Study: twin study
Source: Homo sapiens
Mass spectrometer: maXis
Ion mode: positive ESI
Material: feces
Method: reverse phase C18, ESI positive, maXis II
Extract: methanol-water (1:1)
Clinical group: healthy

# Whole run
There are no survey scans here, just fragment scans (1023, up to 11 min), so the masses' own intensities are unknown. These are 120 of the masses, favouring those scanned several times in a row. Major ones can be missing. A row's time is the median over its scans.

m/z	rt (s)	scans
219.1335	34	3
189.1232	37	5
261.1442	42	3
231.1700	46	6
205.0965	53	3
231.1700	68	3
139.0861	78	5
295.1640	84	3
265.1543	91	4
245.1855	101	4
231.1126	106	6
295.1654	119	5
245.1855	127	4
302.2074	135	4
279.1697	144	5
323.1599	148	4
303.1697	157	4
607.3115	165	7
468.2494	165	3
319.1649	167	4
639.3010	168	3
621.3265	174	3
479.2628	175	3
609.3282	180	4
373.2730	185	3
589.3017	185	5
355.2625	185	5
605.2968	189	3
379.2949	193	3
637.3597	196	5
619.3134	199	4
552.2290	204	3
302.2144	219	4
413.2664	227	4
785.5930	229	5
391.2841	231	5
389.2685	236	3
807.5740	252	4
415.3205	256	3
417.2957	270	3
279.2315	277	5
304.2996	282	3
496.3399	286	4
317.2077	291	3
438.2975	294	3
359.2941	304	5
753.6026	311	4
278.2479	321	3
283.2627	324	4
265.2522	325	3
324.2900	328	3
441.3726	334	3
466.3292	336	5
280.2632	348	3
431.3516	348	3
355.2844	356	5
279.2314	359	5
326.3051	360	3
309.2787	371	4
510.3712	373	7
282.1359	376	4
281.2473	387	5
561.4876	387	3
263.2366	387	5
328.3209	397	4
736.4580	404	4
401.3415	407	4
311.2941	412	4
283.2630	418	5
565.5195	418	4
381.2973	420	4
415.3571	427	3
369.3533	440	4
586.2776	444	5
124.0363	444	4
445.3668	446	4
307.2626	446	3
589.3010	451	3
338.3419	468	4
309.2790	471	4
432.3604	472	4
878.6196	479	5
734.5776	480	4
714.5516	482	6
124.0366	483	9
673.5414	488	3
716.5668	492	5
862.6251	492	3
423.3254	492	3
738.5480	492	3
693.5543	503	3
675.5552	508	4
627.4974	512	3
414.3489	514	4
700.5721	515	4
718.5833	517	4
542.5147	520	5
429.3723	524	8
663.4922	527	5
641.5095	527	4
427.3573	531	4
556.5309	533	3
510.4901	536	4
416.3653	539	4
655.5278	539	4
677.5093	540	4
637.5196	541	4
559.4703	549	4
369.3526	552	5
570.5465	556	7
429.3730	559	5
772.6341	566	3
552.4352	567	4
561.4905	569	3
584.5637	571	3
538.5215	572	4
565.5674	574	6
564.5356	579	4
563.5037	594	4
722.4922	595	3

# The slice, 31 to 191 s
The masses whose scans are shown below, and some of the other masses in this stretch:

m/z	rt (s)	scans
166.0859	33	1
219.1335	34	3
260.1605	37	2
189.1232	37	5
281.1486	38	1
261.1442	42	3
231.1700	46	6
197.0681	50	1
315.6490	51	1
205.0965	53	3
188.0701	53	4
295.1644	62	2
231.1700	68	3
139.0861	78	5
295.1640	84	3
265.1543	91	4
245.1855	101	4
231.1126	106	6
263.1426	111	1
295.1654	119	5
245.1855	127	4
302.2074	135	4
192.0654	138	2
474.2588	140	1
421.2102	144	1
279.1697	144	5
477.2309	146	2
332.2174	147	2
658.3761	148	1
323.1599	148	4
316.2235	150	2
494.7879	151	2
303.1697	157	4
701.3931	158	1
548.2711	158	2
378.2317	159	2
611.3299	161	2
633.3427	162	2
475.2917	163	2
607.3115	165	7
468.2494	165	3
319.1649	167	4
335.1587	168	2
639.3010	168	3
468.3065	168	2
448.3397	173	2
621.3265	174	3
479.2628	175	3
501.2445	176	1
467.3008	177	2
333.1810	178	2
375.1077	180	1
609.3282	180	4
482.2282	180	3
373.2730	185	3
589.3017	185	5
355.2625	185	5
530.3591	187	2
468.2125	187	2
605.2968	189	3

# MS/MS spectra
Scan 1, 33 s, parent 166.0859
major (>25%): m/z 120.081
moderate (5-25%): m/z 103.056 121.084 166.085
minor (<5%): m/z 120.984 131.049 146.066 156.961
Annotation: Losses: CH2O2 (formic acid (or H2O + CO)) to 120.081. Diagnostic: 120.081 phenylalanine immonium. [M+H]+ of Phenylalanine (C9H11NO2); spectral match. NC(Cc1ccccc1)C(=O)O. Class: Organic acids and derivatives > Carboxylic acids and derivatives.

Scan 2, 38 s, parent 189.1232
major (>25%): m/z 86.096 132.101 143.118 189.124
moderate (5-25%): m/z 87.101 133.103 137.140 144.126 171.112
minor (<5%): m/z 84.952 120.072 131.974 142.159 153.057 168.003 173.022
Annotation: Assigned ions: 171.112 C8H15N2O2+, 143.118 C7H15N2O+, 132.101 C6H14NO2+, 86.096 C5H12N+. Likely formula C8H16N2O3 ([M+H]+, ion C8H17N2O3+). Estimated probability 0.93. Likely class: Carboxylic acids and derivatives.
Candidates for C8H16N2O3 [M+H]+, with the chance of each: Gly-Ile, CCC(C)C(NC(=O)CN)C(=O)O: 0.15 | Gly-Leu, CC(C)CC(NC(=O)CN)C(=O)O: 0.12 | not listed: 0.73

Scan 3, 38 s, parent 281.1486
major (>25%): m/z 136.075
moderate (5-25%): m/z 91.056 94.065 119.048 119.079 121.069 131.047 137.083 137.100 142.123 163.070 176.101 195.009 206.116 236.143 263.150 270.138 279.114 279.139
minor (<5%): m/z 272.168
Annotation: Assigned product ions: 206.116 C12H16NO2+, 163.070 C5H11N2O4+, 142.123 C8H16NO+, 136.075 C8H10NO+, 119.048 C8H7O+, 94.065 C6H8N+. Likely formula C14H20N2O4 ([M+H]+, ion C14H21N2O4+). Estimated probability 0.95.
Candidates for C14H20N2O4 [M+H]+, with the chance of each: Tyrosyl-Valine, CC(C)C(NC(=O)C(N)Cc1ccc(O)cc1)C(=O)O: 0.15 | CCCC(NC(=O)C(N)Cc1ccc(O)cc1)C(=O)O (in silico): 0.08 | not listed: 0.77

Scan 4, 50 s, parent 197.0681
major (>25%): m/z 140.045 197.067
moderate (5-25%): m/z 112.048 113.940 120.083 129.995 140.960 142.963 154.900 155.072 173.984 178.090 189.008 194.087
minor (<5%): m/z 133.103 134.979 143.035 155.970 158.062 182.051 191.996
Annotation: Composition C10H10N2NaO+; not identified further. Another ion of the same compound would help confirm this.

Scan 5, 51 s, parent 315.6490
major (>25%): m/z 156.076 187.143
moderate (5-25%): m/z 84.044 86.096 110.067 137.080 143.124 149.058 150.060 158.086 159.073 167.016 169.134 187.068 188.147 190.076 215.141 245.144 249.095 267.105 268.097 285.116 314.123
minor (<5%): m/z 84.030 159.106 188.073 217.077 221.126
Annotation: Small ions: 86.096 C5H12N+, 84.044 C4H6NO+.

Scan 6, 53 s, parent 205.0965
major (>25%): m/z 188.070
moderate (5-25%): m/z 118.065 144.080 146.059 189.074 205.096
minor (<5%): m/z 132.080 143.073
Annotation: Assigned product ions: 188.070 C11H10NO2+, 146.059 C9H8NO+, 118.065 C8H8N+. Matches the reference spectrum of Tryptophan. Formula C11H12N2O2, ion [M+H]+, structure NC(Cc1c[nH]c2ccccc12)C(=O)O. The isomer O=C(O)CNCc1c[nH]c2ccccc12 fits about as well. Class: Indoles and derivatives.

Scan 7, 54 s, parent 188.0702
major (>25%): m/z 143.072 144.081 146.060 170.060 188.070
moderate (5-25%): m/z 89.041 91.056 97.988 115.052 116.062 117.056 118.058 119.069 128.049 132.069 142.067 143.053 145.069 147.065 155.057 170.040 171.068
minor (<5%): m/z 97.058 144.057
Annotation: Elutes with scan 6, and together they fit one molecule, C11H12N2O2, as [M+H]+ there and [M+H-NH3]+ here. That would make the ion C11H10NO2+.

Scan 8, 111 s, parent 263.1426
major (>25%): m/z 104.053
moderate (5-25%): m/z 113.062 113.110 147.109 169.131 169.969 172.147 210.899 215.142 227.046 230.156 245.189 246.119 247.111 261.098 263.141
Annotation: Fragments: 247.111 C10H19N2O3S+, 104.053 C4H10NS+. Likely formula C11H22N2O3S ([M+H]+, ion C11H23N2O3S+). Estimated probability 0.96. Likely class: Carboxylic acids and derivatives.
Candidates for C11H22N2O3S [M+H]+, with the chance of each: methionylisoleucine, CCC(C)C(NC(=O)C(N)CCSC)C(=O)O: 0.29 | Met-Leu, CSCCC(N)C(=O)NC(CC(C)C)C(=O)O: 0.25 | not listed: 0.46

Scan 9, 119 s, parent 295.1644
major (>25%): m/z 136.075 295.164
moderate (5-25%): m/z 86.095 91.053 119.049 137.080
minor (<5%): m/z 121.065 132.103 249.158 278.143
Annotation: Fragments: 136.075 C8H10NO+, 119.049 C8H7O+, 91.053 C7H7+, 86.095 C5H12N+. [M+H]+ of C15H22N2O4: H-Tyr-Leu-OH, CC(C)CC(NC(=O)C(N)Cc1ccc(O)cc1)C(=O)O, or an isomer much like it. Estimated probability 0.91. Likely class: Carboxylic acids and derivatives.
Candidates for C15H22N2O4 [M+H]+, with the chance of each: H-Tyr-Leu-OH, CC(C)CC(NC(=O)C(N)Cc1ccc(O)cc1)C(=O)O: 0.39 | H-Tyr-Ile-OH, CCC(C)C(NC(=O)C(N)Cc1ccc(O)cc1)C(=O)O: 0.09 | not listed: 0.52

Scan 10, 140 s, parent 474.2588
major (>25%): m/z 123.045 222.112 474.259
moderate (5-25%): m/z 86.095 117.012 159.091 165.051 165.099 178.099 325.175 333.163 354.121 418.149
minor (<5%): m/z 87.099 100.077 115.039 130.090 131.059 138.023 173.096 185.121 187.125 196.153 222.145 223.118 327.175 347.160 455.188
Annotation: Fragments: 325.175 C16H25N2O5+, 222.112 C12H16NO3+, 165.051 C4H9N2O5+, 159.091 C10H11N2+. [M+H]+ of C25H35N3O6; a weak lead is Di-dihydrocaffeoyl spermidine, O=C(CCc1ccc(O)c(O)c1)NCCCCNCCCNC(=O)CCc1ccc(O)c(O)c1 or something close to it.

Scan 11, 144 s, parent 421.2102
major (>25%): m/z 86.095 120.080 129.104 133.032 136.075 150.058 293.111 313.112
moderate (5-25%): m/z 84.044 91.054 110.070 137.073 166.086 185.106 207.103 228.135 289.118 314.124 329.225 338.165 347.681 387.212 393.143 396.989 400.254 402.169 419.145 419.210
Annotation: Small ions: 110.070 C5H8N3+, 91.054 C7H7+, 84.044 C4H6NO+. Often a marker: 110.070 (histidine immonium), 91.054 (benzyl or tropylium), 84.044 (glutamate or glutamine fragment); isomers are possible.

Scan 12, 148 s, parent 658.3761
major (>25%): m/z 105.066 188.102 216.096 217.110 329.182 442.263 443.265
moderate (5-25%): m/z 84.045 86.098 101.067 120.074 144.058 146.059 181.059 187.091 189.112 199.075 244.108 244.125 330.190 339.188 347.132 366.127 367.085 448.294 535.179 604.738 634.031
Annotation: Small ions: 105.066 C3H9N2O2+, 84.045 C4H6NO+.

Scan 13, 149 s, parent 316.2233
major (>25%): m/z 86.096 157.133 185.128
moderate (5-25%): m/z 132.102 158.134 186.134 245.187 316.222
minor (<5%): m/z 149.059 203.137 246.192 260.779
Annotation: Fragments: 185.128 C9H17N2O2+, 157.133 C8H17N2O+, 132.102 C6H14NO2+, 86.096 C5H12N+. Likely formula C15H29N3O4 ([M+H]+, ion C15H30N3O4+). Estimated probability 0.96.
Candidates for C15H29N3O4 [M+H]+, with the chance of each: Ala-Ile-Ile, CCC(C)C(NC(=O)C(NC(=O)C(C)N)C(C)CC)C(=O)O: 0.08 | Ala-Ile-Leu, CCC(C)C(NC(=O)C(C)N)C(=O)NC(CC(C)C)C(=O)O: 0.06 | Ala-Leu-Ile, CCC(C)C(NC(=O)C(CC(C)C)NC(=O)C(C)N)C(=O)O: 0.05 | Ala-Leu-Leu, CC(C)CC(NC(=O)C(CC(C)C)NC(=O)C(C)N)C(=O)O: 0.03 | not listed: 0.78

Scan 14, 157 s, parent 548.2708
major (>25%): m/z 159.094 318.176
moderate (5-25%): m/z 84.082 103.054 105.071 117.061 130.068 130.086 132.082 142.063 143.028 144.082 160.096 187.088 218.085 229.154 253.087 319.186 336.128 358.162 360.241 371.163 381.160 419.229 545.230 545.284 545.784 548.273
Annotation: Fragments: 318.176 C18H22F2N3+, 144.082 C7H11FNO+, 132.082 C6H11FNO+, 130.086 C6H12NO2+. Tentative composition C32H36F2N3O3+.

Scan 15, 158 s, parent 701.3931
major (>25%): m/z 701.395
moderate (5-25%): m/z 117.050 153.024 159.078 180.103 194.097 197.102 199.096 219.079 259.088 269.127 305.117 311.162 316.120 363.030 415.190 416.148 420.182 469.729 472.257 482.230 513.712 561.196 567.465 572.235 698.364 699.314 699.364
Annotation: Composition C30H62NaO16+; not identified further. Another ion of the same compound would help confirm this.

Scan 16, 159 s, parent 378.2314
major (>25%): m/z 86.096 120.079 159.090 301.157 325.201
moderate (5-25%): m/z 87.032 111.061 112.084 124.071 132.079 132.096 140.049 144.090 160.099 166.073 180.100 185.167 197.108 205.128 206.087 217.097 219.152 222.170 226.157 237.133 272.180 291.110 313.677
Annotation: Small ions: 86.096 C5H12N+. Often a marker: 86.096 (leucine or isoleucine immonium); isomers are possible.

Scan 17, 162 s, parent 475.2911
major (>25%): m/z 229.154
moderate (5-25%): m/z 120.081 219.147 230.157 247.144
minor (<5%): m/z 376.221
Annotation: Peaks explained: 229.154 C11H21N2O3+, 120.081 C8H10N+. Likely formula C25H38N4O5 ([M+H]+, ion C25H39N4O5+). Estimated probability 1.00.
Candidates for C25H38N4O5 [M+H]+, with the chance of each: CCC(C)C(NC(=O)C1CCCN1C(=O)C(Cc1ccccc1)NC(=O)C(N)C(C)C)C(=O)O (in silico): 0.12 | CC(C)CC(NC(=O)C1CCCN1C(=O)C(Cc1ccccc1)NC(=O)C(N)C(C)C)C(=O)O (in silico): 0.05 | not listed: 0.83

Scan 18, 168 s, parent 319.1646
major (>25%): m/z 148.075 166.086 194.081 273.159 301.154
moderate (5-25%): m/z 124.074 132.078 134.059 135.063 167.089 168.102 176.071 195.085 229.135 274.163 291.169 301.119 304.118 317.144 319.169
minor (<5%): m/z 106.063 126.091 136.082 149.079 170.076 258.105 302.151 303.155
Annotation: Peaks explained: 194.081 C10H12NO3+, 166.086 C9H12NO2+, 148.075 C9H10NO+. Likely formula C17H22N2O4 ([M+H]+, ion C17H23N2O4+). Estimated probability 0.94.

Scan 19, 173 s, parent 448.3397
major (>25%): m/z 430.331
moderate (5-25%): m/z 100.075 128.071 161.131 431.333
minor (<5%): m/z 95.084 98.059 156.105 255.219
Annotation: Fragment formulas: 430.331 C27H44NO3+, 128.071 C6H10NO2+, 100.075 C5H10NO+. Composition C27H46NO4+; not identified further. Estimated probability 1.00. Likely class: Steroids and steroid derivatives.

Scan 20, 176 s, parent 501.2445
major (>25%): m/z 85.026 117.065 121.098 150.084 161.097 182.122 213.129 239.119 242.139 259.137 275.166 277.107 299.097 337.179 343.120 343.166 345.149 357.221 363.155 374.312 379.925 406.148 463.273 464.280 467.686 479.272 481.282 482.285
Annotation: Tentative composition C26H38NaO8+. Another ion of the same compound would help confirm this. Much of the strong signal is not assigned to this ion.

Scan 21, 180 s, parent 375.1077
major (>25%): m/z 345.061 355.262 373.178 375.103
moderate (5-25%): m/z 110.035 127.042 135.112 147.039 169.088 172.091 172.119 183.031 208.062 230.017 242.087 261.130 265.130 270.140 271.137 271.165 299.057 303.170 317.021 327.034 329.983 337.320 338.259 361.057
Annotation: Small ions: 172.119 C6H14N5O+, 135.112 C5H15N2O2+.

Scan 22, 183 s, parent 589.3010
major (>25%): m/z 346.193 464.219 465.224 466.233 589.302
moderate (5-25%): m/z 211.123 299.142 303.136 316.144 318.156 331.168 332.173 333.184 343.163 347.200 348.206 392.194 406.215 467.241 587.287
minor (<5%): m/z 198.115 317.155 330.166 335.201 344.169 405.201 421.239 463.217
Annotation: Assigned ions: 466.233 C26H32N3O5+, 465.224 C28H33O6+, 348.206 C22H26N3O+, 333.184 C23H25O2+. Likely formula C33H40N4O6 ([M+H]+, ion C33H41N4O6+). Estimated probability 0.95. Likely class: Tetrapyrroles and derivatives.
Candidates for C33H40N4O6 [M+H]+, with the chance of each: CC=C1C(=Cc2[nH]c(C=C3N=C(CC4NC(=O)C(CC)=C4C)C(C)=C3CCC(=O)O)c(CCC(=O)O)c2C)NC(=O)C1C (in silico): 0.11 | not listed: 0.89

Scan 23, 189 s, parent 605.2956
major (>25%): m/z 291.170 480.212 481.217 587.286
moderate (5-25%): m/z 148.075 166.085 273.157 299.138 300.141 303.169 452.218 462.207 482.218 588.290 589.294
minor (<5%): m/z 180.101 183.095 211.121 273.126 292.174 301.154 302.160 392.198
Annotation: Assigned ions: 587.286 C33H39N4O6+, 480.212 C26H30N3O6+, 452.218 C25H30N3O5+, 299.138 C17H19N2O3+, 291.170 C16H23N2O3+, 166.085 C9H12NO2+. Likely formula C33H40N4O7 ([M+H]+, ion C33H41N4O7+). Estimated probability 0.96. Likely class: Tetrapyrroles and derivatives.

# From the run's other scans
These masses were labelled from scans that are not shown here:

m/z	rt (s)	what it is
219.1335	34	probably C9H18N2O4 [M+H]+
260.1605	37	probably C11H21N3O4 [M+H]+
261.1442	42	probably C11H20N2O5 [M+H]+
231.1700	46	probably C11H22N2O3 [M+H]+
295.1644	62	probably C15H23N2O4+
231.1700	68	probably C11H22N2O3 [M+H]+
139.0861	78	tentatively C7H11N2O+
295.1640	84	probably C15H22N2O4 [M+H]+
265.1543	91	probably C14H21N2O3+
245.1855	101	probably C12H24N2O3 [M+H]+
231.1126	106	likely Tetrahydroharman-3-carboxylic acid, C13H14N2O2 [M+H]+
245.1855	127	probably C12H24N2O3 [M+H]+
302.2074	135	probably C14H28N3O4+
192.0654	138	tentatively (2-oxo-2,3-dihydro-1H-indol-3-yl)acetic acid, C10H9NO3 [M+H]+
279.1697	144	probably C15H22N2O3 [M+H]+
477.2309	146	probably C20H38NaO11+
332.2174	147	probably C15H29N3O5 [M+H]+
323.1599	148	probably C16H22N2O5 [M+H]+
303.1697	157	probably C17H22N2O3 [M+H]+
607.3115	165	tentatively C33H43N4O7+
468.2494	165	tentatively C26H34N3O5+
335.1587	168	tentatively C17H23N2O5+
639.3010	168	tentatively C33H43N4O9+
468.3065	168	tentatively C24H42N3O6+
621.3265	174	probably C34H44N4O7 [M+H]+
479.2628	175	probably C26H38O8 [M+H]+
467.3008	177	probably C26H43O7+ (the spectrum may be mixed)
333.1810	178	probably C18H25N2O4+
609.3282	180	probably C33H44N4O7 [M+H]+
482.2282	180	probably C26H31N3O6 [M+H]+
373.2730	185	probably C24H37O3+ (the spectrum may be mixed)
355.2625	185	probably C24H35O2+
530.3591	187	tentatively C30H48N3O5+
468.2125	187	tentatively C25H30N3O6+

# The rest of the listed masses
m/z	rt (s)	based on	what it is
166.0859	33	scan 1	putatively Phenylalanine, C9H11NO2 [M+H]+
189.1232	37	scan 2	probably C8H16N2O3 [M+H]+
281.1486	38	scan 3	probably C14H20N2O4 [M+H]+
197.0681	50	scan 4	probably C10H10N2NaO+
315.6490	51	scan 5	unassigned
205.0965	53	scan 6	putatively Tryptophan or an isomer, C11H12N2O2 [M+H]+
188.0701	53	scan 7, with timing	probably [M+H-NH3]+ of the molecule that gives 205.0965 (putatively Tryptophan or an isomer)
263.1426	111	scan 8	probably C11H22N2O3S [M+H]+
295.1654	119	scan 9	H-Tyr-Leu-OH or an isomer, C15H22N2O4 [M+H]+
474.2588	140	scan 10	tentatively Di-dihydrocaffeoyl spermidine or an isomer, C25H35N3O6 [M+H]+
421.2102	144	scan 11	unassigned
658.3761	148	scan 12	unassigned
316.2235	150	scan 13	probably C15H29N3O4 [M+H]+
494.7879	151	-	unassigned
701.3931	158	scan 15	probably C30H62NaO16+
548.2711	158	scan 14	tentatively C32H36F2N3O3+
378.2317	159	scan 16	unassigned
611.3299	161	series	probably an ethoxylated polymer, one of a series with steps of C2H4O
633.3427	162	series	probably an ethoxylated polymer, one of a series with steps of C2H4O
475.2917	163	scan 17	probably C25H38N4O5 [M+H]+
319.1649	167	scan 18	probably C17H22N2O4 [M+H]+
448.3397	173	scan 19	C27H46NO4+
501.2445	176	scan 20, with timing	probably [M+Na]+ of the molecule that gives 479.2628 (C26H38O8)
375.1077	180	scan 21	unassigned
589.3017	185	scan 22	probably C33H40N4O6 [M+H]+
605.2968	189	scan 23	probably C33H40N4O7 [M+H]+

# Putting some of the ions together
- At 53 s, 2 masses probably come from one molecule, putatively Tryptophan or an isomer (C11H12N2O2): 205.0965 [M+H]+ and 188.0701 [M+H-NH3]+.
- At 175 s, 2 masses probably come from one molecule, C26H38O8: 479.2628 [M+H]+ and 501.2445 [M+Na]+.